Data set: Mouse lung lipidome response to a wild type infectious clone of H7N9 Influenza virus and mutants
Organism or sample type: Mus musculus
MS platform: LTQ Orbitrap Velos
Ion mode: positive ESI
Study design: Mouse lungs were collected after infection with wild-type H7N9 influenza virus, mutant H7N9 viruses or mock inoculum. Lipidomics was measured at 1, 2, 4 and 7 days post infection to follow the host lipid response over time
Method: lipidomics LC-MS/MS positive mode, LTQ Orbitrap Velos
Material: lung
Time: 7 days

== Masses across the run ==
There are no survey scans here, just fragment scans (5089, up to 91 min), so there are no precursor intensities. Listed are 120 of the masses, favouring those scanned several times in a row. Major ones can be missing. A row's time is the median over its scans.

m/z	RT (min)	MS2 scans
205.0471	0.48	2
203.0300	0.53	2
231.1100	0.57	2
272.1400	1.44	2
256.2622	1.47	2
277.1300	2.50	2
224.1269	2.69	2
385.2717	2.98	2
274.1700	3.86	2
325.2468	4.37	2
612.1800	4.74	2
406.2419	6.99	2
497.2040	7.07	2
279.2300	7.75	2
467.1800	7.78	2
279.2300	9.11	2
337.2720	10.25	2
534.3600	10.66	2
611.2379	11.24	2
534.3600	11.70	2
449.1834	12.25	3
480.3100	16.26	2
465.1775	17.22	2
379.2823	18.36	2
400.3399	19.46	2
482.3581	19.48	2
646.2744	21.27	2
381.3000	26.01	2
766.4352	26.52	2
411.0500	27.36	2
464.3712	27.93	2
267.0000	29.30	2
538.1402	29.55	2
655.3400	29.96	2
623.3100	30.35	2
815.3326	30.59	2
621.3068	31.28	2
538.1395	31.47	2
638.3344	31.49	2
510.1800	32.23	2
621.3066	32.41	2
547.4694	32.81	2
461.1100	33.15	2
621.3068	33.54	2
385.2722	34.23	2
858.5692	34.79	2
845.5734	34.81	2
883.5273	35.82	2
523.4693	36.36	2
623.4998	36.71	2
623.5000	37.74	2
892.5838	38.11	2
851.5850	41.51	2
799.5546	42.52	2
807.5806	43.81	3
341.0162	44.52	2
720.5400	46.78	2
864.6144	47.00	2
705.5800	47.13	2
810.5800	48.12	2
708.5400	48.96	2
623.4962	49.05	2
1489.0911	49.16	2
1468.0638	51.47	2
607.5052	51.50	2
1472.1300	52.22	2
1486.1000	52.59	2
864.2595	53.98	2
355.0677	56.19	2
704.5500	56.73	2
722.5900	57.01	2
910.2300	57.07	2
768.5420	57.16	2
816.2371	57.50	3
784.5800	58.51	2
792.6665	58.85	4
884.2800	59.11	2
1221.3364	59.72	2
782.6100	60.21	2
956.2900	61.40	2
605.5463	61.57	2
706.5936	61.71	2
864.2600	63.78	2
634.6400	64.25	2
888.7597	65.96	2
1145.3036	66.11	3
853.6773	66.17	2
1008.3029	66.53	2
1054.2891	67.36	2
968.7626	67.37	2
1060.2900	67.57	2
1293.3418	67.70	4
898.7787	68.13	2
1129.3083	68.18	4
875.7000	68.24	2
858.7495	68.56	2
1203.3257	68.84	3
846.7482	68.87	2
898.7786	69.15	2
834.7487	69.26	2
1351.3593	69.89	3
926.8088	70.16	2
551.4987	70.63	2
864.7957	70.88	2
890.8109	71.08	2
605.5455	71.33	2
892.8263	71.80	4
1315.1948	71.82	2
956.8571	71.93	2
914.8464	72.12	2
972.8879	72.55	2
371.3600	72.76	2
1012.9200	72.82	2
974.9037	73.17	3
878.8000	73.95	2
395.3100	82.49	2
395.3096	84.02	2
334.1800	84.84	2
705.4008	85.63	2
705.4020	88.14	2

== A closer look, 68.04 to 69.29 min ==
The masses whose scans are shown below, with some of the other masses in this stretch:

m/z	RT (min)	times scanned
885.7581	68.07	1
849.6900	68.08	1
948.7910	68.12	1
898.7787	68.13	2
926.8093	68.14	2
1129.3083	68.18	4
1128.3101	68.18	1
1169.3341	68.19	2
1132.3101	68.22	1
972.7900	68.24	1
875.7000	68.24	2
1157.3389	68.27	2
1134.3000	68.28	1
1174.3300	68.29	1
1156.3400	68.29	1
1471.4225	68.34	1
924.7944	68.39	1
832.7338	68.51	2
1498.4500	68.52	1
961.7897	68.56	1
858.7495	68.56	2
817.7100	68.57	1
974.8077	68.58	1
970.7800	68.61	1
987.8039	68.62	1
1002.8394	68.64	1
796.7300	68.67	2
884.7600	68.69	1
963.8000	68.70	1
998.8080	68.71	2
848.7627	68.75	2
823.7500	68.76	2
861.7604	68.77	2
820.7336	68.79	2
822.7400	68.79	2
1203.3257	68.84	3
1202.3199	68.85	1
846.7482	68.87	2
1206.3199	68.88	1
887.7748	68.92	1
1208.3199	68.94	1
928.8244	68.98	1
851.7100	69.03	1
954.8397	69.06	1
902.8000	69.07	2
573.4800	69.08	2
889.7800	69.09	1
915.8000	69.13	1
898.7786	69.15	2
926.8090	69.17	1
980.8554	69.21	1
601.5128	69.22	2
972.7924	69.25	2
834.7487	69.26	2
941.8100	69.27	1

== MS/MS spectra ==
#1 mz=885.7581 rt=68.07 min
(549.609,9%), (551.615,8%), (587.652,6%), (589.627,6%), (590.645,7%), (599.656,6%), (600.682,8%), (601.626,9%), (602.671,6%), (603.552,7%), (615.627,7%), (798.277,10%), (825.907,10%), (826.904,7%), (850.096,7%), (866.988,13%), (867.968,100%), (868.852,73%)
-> Ion formula probably C55H101N2O6+. Another ion of the same compound would help confirm this. Some main peaks are unassigned, so the spectrum may be mixed.

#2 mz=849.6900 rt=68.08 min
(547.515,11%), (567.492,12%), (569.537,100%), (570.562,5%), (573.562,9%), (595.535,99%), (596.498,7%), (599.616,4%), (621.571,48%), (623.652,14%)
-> Ion formula C53H94NaO6+; adduct and structure open. This scan alone may not settle the call.

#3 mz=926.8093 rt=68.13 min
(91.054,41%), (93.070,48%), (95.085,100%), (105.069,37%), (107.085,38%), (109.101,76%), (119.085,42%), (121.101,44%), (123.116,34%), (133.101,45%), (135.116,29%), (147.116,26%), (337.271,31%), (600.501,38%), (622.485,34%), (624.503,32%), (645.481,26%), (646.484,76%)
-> Ion C59H108NO6+, likely [M+NH4]+ of C59H104O6; structure open. (p = 0.98).
Fragment ions: 91.054 C7H7+; 93.070 C7H9+; 95.085 C7H11+; 105.069 C8H9+; 107.085 C8H11+; 109.101 C8H13+; 119.085 C9H11+; 121.101 C9H13+; 123.116 C9H15+; 133.101 C10H13+; 135.116 C10H15+; 147.116 C11H15+; 337.271 C21H37O3+

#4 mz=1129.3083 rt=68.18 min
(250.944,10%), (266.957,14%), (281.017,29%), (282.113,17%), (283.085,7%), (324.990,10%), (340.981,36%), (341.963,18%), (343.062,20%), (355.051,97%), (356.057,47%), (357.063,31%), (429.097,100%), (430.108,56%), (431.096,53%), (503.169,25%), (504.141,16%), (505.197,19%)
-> Likely siloxane background ion. This scan alone may not settle the call. (p = 0.93)

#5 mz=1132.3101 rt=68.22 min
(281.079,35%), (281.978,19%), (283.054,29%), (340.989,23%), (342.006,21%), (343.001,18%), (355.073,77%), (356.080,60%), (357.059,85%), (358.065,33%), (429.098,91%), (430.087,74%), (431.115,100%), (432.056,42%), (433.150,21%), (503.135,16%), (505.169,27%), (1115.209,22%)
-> Likely siloxane background ion. This scan alone may not settle the call. (p = 0.93)

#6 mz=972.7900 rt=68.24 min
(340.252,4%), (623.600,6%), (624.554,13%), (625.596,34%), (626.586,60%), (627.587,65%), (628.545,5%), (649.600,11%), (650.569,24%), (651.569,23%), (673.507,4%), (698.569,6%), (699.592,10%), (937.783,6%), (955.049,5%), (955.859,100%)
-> Ion formula probably C63H106NO6+. This scan alone may not settle the call. (p = 0.75).
Fragment ions: 624.554 C38H74NO5+; 626.586 C42H76NO2+; 650.569 C40H76NO5+; 651.569 C44H75O3+; 698.569 C44H76NO5+

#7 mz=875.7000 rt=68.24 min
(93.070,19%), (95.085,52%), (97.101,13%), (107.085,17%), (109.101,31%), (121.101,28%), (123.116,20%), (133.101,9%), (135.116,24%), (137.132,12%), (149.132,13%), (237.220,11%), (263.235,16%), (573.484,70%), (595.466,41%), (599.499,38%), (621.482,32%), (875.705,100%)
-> Ion C55H96NaO6+, likely [M+Na]+ of C55H96O6; structure open. (p = 0.90). Likely class: Glycerolipids.
Fragment ions: 93.070 C7H9+; 95.085 C7H11+; 97.101 C7H13+; 107.085 C8H11+; 109.101 C8H13+; 121.101 C9H13+; 123.116 C9H15+; 133.101 C10H13+; 135.116 C10H15+; 137.132 C10H17+; 149.132 C11H17+; 237.220 C16H29O+; 263.235 C18H31O+; 621.482 C39H66NaO4+; 875.705 C55H96NaO6+ (precursor)

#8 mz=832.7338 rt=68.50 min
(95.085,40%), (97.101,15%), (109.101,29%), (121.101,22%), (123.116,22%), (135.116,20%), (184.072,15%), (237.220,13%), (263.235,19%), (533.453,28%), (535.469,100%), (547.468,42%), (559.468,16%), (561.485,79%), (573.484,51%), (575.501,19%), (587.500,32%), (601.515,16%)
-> [M+NH4]+ of TG 49:3, C52H94O6 (rule-based lipid annotation).
Fragment ions: 95.085 C7H11+; 97.101 C7H13+; 109.101 C8H13+; 121.101 C9H13+; 123.116 C9H15+; 135.116 C10H15+; 237.220 C16H29O+; 263.235 C18H31O+; 533.453 C34H61O4+; 535.469 C34H63O4+; 547.468 C35H63O4+; 559.468 C36H63O4+; 561.485 C36H65O4+; 573.484 C37H65O4+; 575.501 C37H67O4+; 587.500 C38H67O4+; 601.515 C39H69O4+

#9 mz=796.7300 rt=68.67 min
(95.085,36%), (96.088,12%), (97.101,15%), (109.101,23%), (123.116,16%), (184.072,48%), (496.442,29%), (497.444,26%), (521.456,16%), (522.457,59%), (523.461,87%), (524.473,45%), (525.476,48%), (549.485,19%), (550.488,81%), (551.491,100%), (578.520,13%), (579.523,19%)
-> Fragments with one fitting formula: 123.116 C9H15+, 109.101 C8H13+, 97.101 C7H13+, 95.085 C7H11+.

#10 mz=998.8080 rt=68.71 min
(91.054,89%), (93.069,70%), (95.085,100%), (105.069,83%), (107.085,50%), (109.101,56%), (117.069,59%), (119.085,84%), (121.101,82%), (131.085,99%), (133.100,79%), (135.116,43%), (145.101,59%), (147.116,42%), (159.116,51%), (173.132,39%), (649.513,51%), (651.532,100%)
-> triacylglycerol; TG 62:11; C65H104O6; [M+NH4]+. Sum composition; the individual chains are not resolved.
Fragment ions: 91.054 C7H7+; 93.069 C7H9+; 95.085 C7H11+; 105.069 C8H9+; 107.085 C8H11+; 109.101 C8H13+; 117.069 C9H9+; 119.085 C9H11+; 121.101 C9H13+; 131.085 C10H11+; 133.100 C10H13+; 135.116 C10H15+; 145.101 C11H13+; 147.116 C11H15+; 159.116 C12H15+; 173.132 C13H17+; 649.513 C43H69O4+; 651.532 C43H71O4+

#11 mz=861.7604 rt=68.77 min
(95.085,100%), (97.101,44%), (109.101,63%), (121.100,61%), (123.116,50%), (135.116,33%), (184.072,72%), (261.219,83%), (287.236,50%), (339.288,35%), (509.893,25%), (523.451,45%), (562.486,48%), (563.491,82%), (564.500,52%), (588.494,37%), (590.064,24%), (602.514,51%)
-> Fragments with one fitting formula: 135.116 C10H15+, 123.116 C9H15+, 121.100 C9H13+, 109.101 C8H13+, 97.101 C7H13+, 95.085 C7H11+.

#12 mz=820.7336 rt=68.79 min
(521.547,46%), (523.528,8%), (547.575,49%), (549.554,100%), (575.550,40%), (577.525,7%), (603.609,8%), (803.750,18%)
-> Ion formula C51H98NO6+; adduct and structure open. This scan alone may not settle the call.

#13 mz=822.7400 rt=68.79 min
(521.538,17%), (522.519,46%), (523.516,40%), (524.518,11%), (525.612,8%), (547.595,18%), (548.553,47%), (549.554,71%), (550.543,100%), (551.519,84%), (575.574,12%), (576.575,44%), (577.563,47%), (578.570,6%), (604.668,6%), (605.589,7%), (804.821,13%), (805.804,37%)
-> Ion formula probably C51H98NO6+. The selected precursor is its M+2 isotope peak.

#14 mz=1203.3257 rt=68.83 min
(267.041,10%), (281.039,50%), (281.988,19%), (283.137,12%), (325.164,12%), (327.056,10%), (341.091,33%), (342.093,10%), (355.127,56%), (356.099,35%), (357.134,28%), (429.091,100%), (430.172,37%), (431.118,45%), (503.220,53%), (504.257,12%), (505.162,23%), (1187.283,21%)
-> Likely siloxane background ion. This scan alone may not settle the call. (p = 0.93)

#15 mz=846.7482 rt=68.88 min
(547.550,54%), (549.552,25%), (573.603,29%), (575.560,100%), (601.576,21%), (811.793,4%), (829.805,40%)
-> Ion formula probably C53H100NO6+. This scan alone may not settle the call.

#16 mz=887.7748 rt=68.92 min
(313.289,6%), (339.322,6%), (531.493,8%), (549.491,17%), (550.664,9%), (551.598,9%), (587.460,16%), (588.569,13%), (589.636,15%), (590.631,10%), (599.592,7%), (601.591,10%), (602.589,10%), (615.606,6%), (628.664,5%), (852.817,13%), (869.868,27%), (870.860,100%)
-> Ion formula C55H103N2O6+; adduct and structure open. Another ion of the same compound would help confirm this.

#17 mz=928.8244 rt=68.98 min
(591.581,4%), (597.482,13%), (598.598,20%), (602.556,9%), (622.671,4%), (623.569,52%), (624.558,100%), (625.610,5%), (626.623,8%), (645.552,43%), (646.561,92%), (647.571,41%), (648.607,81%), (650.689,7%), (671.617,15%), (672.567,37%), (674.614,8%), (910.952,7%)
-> Ion formula probably C59H110NO6+.

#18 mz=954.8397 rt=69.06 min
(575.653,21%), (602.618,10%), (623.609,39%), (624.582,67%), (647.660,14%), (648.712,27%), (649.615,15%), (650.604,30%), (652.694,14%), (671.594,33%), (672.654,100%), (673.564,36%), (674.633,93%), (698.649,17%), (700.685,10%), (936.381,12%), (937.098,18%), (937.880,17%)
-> Ion formula probably C61H112NO6+. (p = 0.76). Likely class: Glycerolipids.
Fragment ions: 602.618 C41H80NO+; 623.609 C44H79O+; 624.582 C43H76O2+•; 649.615 C45H79NO+•; 650.604 C41H80NO4+; 652.694 C43H90NO2+; 671.594 C44H79O4+; 672.654 C49H84+•; 673.564 C42H75NO5+•; 674.633 C48H82O+•

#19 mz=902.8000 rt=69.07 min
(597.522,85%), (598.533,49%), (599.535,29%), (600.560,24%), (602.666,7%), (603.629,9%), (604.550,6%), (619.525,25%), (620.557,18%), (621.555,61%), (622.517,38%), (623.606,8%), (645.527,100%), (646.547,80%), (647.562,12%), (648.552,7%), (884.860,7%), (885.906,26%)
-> Ion formula probably C57H106NO6+. The selected precursor is its M+2 isotope peak. (p = 0.65)

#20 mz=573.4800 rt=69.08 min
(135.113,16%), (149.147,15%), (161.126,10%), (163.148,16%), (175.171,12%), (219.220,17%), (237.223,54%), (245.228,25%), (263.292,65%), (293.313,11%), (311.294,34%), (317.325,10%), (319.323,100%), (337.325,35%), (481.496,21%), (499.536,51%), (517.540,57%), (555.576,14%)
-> Fragments with one fitting formula: 163.148 C12H19+.

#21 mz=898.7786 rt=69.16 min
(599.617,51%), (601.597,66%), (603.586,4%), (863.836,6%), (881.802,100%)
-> Ion formula C57H104NO6+; adduct and structure open. This scan alone may not settle the call.

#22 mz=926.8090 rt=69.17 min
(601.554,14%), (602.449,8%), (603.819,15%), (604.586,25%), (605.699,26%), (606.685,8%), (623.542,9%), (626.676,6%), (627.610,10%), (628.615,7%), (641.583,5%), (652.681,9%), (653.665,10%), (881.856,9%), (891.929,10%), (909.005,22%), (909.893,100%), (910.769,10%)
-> Ion formula probably C59H108NO6+.

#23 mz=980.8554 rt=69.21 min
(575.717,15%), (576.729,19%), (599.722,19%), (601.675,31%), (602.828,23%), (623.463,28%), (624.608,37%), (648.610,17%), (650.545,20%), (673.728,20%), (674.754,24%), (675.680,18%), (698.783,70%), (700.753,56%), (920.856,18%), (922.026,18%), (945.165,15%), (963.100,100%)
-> Ion formula probably C63H114NO6+.

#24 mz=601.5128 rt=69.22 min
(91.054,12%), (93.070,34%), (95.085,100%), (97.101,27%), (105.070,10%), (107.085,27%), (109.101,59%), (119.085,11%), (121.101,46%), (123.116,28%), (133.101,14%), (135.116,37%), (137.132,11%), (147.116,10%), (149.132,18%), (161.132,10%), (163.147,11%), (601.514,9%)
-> Ion C39H69O4+, likely [M+H-H2O]+ of C39H70O5; structure open. (p = 0.83).
Fragment ions: 91.054 C7H7+; 93.070 C7H9+; 95.085 C7H11+; 97.101 C7H13+; 105.070 C8H9+; 107.085 C8H11+; 109.101 C8H13+; 119.085 C9H11+; 121.101 C9H13+; 123.116 C9H15+; 133.101 C10H13+; 135.116 C10H15+; 137.132 C10H17+; 147.116 C11H15+; 149.132 C11H17+; 161.132 C12H17+; 163.147 C12H19+; 601.514 C39H69O4+ (precursor)

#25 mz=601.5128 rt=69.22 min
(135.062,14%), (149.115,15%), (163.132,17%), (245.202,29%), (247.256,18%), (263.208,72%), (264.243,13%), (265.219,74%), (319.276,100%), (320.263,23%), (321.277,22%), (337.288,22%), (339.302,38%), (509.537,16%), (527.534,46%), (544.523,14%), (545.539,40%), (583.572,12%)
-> Ion formula probably C39H69O4+. This scan alone may not settle the call. Some main peaks are unassigned, so the spectrum may be mixed.

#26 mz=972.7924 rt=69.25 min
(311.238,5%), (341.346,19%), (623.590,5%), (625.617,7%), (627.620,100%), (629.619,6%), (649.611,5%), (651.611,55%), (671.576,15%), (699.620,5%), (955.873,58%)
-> Ion formula C63H106NO6+; adduct and structure open. This scan alone may not settle the call.

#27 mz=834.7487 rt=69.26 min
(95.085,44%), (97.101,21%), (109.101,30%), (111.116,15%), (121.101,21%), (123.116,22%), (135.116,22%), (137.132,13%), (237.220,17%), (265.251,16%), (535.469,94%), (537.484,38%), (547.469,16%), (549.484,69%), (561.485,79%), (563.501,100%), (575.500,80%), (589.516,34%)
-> triacylglycerol; TG 49:2; C52H96O6; [M+NH4]+. Only the total of carbons and double bonds is known.
Fragment ions: 95.085 C7H11+; 97.101 C7H13+; 109.101 C8H13+; 111.116 C8H15+; 121.101 C9H13+; 123.116 C9H15+; 135.116 C10H15+; 137.132 C10H17+; 237.220 C16H29O+; 265.251 C18H33O+; 535.469 C34H63O4+; 537.484 C34H65O4+; 547.469 C35H63O4+; 549.484 C35H65O4+; 561.485 C36H65O4+; 563.501 C36H67O4+; 575.500 C37H67O4+; 589.516 C38H69O4+

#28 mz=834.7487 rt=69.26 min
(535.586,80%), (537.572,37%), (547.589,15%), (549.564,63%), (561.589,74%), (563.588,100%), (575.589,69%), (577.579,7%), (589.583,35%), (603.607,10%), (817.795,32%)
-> Ion formula probably C52H100NO6+.

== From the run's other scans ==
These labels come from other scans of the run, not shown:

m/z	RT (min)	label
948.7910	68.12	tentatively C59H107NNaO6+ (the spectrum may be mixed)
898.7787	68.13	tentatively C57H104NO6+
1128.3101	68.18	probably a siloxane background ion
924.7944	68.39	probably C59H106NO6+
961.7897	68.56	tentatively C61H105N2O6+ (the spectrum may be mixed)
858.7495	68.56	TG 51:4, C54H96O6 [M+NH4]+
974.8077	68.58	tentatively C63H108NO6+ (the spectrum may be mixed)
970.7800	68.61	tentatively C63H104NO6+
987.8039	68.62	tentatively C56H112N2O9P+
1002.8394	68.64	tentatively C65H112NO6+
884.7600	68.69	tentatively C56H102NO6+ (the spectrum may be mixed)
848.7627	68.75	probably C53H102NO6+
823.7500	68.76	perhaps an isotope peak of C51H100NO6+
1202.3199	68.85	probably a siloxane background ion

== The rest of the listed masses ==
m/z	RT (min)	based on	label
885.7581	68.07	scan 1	tentatively C55H101N2O6+ (the spectrum may be mixed)
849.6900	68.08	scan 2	probably C53H94NaO6+
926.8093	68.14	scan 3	probably C59H104O6 [M+NH4]+
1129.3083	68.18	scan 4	probably a siloxane background ion
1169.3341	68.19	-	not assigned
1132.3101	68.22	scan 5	probably a siloxane background ion
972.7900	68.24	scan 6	tentatively C63H106NO6+
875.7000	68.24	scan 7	probably C55H96O6 [M+Na]+
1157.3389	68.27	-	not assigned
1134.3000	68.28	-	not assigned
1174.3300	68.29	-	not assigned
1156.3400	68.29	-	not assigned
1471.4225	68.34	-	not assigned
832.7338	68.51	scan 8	TG 49:3, C52H94O6 [M+NH4]+
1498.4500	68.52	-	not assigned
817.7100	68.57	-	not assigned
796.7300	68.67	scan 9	not assigned
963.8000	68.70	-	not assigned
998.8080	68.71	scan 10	TG 62:11, C65H104O6 [M+NH4]+
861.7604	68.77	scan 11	not assigned
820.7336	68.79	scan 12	probably C51H98NO6+
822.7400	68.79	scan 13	perhaps an isotope peak of C51H98NO6+
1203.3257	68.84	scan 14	probably a siloxane background ion
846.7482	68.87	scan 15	tentatively C53H100NO6+
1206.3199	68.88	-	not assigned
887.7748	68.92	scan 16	probably C55H103N2O6+
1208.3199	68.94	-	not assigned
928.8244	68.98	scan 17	tentatively C59H110NO6+
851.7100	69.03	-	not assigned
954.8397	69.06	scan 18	tentatively C61H112NO6+
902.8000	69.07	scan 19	perhaps an isotope peak of C57H106NO6+
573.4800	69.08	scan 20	not assigned
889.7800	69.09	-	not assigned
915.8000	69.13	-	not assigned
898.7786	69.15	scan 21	probably C57H104NO6+
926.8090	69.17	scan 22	tentatively C59H108NO6+
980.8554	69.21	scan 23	tentatively C63H114NO6+
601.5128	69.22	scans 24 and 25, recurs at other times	probably C39H70O5 [M+H-H2O]+ (perhaps background, or a peak's tail)
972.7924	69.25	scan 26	probably C63H106NO6+
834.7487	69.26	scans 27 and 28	TG 49:2, C52H96O6 [M+NH4]+
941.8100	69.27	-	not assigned